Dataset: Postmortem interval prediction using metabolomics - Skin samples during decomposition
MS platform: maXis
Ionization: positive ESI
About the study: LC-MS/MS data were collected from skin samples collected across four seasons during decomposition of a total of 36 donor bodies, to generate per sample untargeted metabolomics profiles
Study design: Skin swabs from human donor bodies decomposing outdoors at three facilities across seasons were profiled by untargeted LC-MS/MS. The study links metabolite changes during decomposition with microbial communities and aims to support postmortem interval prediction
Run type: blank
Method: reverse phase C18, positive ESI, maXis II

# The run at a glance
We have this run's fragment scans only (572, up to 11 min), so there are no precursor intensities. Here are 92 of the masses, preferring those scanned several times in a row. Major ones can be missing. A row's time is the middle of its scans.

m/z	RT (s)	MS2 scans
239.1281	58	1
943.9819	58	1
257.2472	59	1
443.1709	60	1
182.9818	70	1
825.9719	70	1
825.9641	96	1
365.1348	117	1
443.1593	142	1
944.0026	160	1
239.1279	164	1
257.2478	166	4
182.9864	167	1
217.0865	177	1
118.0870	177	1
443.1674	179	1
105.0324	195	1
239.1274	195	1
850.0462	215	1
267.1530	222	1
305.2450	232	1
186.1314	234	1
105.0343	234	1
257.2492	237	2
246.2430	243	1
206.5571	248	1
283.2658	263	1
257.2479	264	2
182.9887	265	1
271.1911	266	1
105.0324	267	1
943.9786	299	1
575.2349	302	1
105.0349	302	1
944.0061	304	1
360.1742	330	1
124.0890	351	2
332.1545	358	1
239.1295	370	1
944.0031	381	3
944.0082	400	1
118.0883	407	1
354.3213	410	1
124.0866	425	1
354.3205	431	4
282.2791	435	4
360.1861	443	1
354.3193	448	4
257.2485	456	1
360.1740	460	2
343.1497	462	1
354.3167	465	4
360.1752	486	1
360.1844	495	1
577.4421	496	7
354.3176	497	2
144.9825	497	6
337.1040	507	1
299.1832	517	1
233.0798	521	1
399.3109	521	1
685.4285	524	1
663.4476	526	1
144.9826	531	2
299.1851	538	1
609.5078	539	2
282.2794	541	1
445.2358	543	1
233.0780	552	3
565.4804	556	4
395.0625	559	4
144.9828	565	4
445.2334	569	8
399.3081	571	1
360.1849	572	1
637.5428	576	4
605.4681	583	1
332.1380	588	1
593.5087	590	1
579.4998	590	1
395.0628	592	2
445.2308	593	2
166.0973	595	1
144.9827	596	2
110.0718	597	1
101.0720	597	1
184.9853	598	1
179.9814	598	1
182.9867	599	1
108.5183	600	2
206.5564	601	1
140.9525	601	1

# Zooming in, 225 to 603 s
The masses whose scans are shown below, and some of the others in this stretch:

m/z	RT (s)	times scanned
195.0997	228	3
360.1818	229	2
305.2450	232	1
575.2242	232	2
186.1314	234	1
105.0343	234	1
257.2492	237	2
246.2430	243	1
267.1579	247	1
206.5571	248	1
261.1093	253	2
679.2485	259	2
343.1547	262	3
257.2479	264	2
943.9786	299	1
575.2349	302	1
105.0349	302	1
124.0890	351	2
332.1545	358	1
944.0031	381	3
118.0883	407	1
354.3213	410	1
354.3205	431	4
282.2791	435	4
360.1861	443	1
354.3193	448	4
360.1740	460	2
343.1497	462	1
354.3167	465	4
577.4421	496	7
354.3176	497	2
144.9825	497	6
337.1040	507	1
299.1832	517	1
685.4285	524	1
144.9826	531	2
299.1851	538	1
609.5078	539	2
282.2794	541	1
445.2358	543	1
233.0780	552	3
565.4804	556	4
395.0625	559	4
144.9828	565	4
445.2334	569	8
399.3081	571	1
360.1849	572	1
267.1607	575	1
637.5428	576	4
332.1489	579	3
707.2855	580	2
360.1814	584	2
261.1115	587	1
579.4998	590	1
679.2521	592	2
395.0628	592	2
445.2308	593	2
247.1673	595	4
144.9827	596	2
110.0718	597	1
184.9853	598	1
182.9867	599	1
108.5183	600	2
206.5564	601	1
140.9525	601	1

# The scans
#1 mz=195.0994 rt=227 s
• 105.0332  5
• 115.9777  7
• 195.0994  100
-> Ion formula C11H15O3+; adduct and structure open. This scan alone may not settle the call.

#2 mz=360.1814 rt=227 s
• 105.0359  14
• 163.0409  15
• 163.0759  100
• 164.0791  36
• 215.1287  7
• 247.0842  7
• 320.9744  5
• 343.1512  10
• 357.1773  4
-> [M+NH4]+ of C20H22O5; best candidate, uncertain: Di(propylene glycol) dibenzoate, CC(COCC(C)OC(=O)c1ccccc1)OC(=O)c1ccccc1. (p = 0.60).
Structure candidates for C20H22O5 [M+NH4]+, most likely first: Di(propylene glycol) dibenzoate, CC(COCC(C)OC(=O)c1ccccc1)OC(=O)c1ccccc1, p=0.60; 2-(2-benzoyloxypropoxy)propyl benzoate, CC(COC(=O)c1ccccc1)OCC(C)OC(=O)c1ccccc1, p=0.14; 2-(1-benzoyloxypropan-2-yloxy)propyl benzoate, CC(COC(=O)c1ccccc1)OC(C)COC(=O)c1ccccc1, p=0.06; 3-(3-benzoyloxypropoxy)propyl benzoate, O=C(OCCCOCCCOC(=O)c1ccccc1)c1ccccc1, p=0.04; none of these, p=0.16
Assigned peaks: m/z 343.1512 C20H23O5+ (loss of NH3); m/z 215.1287 C11H19O4+; m/z 163.0759 C10H11O2+

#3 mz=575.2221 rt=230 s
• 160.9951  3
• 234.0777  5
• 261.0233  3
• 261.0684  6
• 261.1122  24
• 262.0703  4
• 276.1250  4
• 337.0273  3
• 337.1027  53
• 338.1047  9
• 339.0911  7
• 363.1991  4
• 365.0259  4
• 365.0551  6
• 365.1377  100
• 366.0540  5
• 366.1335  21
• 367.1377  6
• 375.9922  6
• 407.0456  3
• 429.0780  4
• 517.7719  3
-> Ion C31H36NaO9+, likely [M+Na]+ of C31H36O9; structure open. (p = 0.75).
Assigned peaks: m/z 337.1027 C18H18NaO5+

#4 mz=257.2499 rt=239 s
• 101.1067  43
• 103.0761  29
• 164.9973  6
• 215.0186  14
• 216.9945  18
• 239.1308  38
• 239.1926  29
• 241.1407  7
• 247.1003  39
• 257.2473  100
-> Best ion formula, uncertain: C16H33O2+. This scan alone may not settle the call.

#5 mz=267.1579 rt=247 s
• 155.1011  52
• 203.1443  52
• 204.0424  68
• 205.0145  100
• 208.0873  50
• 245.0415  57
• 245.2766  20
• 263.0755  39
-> Losses from the precursor: C3H9N to 208.0873, CH2O2 + H2O to 203.1443.

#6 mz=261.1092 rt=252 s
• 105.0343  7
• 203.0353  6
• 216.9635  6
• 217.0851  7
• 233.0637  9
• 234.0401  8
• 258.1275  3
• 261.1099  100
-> Ion formula C13H18NaO4+; adduct and structure open. This ion alone may not settle the call.

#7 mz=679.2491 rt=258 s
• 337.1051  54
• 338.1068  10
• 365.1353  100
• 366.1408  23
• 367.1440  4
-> Candidate ion formulas, none certain: C33H44O13P+, score 0.08.

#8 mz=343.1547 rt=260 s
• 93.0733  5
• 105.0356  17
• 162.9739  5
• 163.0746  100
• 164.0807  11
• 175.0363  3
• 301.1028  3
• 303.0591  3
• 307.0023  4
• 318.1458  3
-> [M+H]+ of C20H22O5, probably Di(propylene glycol) dibenzoate, CC(COCC(C)OC(=O)c1ccccc1)OC(=O)c1ccccc1. This scan alone may not settle the call. (p = 0.77).
Structure candidates for C20H22O5 [M+H]+, most likely first: Di(propylene glycol) dibenzoate, CC(COCC(C)OC(=O)c1ccccc1)OC(=O)c1ccccc1, p=0.77; 2-(2-benzoyloxypropoxy)propyl benzoate, CC(COC(=O)c1ccccc1)OCC(C)OC(=O)c1ccccc1, p=0.05; none of these, p=0.18
Assigned peaks: m/z 163.0746 C10H11O2+ from *CC(C)OC(=O)c1ccccc1

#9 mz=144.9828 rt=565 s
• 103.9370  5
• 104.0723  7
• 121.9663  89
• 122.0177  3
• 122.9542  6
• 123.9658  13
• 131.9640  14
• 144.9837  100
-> Ion formula C5H2N2NaS+; adduct and structure open. This scan alone may not settle the call. Some main peaks are unassigned, so the spectrum may be mixed.

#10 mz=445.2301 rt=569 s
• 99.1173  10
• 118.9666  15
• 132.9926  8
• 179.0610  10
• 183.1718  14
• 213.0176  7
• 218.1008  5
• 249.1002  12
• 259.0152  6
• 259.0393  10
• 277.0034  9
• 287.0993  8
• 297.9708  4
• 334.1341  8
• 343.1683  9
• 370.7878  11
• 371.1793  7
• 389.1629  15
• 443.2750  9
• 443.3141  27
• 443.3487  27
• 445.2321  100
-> Best ion formula, uncertain: C20H39NaO7P+. This ion alone may not settle the call.

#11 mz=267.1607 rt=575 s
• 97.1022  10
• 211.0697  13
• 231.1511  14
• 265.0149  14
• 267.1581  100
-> Best ion formula, uncertain: C15H23O4+. This scan alone may not settle the call.

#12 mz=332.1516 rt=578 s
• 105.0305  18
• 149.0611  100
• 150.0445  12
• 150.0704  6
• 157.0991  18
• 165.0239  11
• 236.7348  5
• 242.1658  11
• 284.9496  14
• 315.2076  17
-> Ion formula C18H22NO5+; adduct and structure open. This scan alone may not settle the call. (p = 0.92).
Assigned peaks: m/z 149.0611 C9H9O2+

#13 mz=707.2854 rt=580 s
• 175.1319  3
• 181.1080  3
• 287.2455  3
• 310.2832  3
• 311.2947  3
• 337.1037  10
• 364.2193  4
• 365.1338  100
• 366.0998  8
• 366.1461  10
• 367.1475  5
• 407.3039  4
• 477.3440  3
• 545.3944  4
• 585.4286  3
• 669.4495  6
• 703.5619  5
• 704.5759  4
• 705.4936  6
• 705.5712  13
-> Not annotated.

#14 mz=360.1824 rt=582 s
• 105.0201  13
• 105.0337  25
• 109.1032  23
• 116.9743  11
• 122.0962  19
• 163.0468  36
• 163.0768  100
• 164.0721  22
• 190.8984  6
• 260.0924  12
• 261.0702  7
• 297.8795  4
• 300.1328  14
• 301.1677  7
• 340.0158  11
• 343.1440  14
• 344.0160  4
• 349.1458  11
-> Best ion formula, uncertain: C20H26NO5+. (p = 0.85). Class: Benzene and substituted derivatives. This scan alone may not settle the call.
Assigned peaks: m/z 260.0924 C14H14NO4+; m/z 164.0721 C9H10NO2+; m/z 163.0768 C10H11O2+; m/z 105.0337 C7H5O+; m/z 105.0201 C3H5O4+

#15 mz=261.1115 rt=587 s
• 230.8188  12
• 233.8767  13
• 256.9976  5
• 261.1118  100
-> Best ion formula, uncertain: C13H18NaO4+. This ion alone may not settle the call.

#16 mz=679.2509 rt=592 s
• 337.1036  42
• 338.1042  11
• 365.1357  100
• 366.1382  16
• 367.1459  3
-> Candidate ion formulas, none certain: C33H44O13P+, score 0.12.

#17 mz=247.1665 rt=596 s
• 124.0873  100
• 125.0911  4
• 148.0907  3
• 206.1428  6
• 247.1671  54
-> Ion formula C12H19N6+; adduct and structure open. This scan alone may not settle the call. (p = 0.96).
Assigned peaks: m/z 247.1671 C12H19N6+ (precursor); m/z 124.0873 C6H10N3+

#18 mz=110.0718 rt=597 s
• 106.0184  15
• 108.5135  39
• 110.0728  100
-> Best ion formula, uncertain: C5H8N3+. This scan alone may not settle the call.

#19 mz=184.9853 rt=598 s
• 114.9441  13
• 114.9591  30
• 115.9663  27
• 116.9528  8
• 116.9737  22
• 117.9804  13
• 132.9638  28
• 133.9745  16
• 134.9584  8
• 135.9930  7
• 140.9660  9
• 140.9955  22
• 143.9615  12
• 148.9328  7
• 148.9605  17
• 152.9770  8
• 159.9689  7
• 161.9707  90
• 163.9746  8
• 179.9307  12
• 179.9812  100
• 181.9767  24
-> Likely inorganic or metal-containing ion. (p = 0.80)

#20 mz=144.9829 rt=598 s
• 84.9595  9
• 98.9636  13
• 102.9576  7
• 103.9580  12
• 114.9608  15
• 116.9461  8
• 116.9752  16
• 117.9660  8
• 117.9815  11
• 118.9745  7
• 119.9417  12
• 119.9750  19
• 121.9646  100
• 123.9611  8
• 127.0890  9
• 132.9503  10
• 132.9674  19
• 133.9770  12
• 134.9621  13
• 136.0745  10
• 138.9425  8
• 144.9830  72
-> Best ion formula, uncertain: C5H2N2NaS+. This scan alone may not settle the call. Some main peaks are unassigned, so the spectrum may be mixed.

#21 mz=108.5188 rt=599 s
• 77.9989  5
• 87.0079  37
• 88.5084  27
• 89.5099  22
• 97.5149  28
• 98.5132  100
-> Likely inorganic or metal-containing ion. This scan alone may not settle the call. (p = 0.78)

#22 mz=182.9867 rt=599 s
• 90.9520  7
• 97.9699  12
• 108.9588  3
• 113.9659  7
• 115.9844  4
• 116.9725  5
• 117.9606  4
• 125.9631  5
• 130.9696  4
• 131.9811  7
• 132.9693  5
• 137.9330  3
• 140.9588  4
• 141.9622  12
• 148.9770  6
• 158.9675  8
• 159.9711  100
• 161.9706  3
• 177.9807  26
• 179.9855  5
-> Likely inorganic or metal-containing ion. This scan alone may not settle the call. (p = 0.73)

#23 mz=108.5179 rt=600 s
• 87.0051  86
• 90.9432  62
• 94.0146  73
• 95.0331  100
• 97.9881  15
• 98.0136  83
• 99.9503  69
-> Likely inorganic or metal-containing ion. This scan alone may not settle the call. (p = 0.76)

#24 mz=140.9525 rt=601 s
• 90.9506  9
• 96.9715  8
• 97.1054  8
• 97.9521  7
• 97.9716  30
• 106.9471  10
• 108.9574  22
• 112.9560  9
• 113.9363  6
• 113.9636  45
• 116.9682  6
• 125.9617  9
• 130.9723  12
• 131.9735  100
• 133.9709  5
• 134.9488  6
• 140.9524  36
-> Likely inorganic or metal-containing ion. (p = 0.80)

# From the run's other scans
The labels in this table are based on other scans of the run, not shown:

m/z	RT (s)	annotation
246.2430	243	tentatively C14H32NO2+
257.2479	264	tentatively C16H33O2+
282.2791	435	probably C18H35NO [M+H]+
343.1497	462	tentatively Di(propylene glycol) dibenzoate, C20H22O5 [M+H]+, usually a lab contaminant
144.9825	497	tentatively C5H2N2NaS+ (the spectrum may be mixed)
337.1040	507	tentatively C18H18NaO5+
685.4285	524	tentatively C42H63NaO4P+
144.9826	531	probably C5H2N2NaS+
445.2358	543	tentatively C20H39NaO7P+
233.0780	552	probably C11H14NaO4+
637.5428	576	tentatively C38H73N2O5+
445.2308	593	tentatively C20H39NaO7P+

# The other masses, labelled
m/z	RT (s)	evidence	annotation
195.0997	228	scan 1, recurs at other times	probably C11H15O3+ (perhaps background, or a peak's tail)
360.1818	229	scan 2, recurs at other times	tentatively Di(propylene glycol) dibenzoate, C20H22O5 [M+NH4]+, usually a lab contaminant (perhaps background, or a peak's tail)
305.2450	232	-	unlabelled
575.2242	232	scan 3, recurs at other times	probably C31H36O9 [M+Na]+ (perhaps background, or a peak's tail)
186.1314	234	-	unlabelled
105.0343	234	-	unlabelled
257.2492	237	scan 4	tentatively C16H33O2+
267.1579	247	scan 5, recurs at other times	unlabelled (perhaps background, or a peak's tail)
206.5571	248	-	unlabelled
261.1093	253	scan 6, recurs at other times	probably C13H18NaO4+ (perhaps background, or a peak's tail)
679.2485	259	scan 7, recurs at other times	unlabelled (perhaps background, or a peak's tail)
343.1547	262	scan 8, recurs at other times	likely Di(propylene glycol) dibenzoate, C20H22O5 [M+H]+, usually a lab contaminant (perhaps background, or a peak's tail)
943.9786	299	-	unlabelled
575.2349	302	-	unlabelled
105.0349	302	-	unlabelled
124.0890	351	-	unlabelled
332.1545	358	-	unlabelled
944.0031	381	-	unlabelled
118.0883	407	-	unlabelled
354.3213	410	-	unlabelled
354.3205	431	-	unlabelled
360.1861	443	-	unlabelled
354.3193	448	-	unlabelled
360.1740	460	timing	probably [M+NH4]+ of the molecule that gives 343.1497 (tentatively Di(propylene glycol) dibenzoate), usually a lab contaminant
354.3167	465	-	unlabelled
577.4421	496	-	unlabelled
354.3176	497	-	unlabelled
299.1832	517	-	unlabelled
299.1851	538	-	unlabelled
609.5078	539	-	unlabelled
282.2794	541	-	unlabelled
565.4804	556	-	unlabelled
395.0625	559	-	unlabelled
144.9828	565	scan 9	probably C5H2N2NaS+ (the spectrum may be mixed)
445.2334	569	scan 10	tentatively C20H39NaO7P+
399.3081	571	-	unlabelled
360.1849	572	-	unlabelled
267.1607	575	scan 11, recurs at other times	tentatively C15H23O4+ (perhaps background, or a peak's tail)
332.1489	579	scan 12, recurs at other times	probably C18H22NO5+ (perhaps background, or a peak's tail)
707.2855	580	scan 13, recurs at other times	unlabelled (perhaps background, or a peak's tail)
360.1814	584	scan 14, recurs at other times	tentatively C20H26NO5+ (perhaps background, or a peak's tail)
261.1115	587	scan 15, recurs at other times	tentatively C13H18NaO4+ (perhaps background, or a peak's tail)
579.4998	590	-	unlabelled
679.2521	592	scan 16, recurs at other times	unlabelled (perhaps background, or a peak's tail)
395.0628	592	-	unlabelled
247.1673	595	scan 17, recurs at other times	probably C12H19N6+ (perhaps background, or a peak's tail)
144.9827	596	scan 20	tentatively C5H2N2NaS+ (the spectrum may be mixed)
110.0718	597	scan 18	tentatively C5H8N3+
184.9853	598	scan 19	probably an inorganic or metal-containing ion
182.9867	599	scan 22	probably an inorganic or metal-containing ion
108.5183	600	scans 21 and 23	probably an inorganic or metal-containing ion
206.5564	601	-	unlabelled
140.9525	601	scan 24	probably an inorganic or metal-containing ion

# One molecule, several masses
- At 462 s, 2 masses probably come from one molecule, tentatively Di(propylene glycol) dibenzoate (C20H22O5), usually a lab contaminant: 343.1497 [M+H]+ and 360.1740 [M+NH4]+.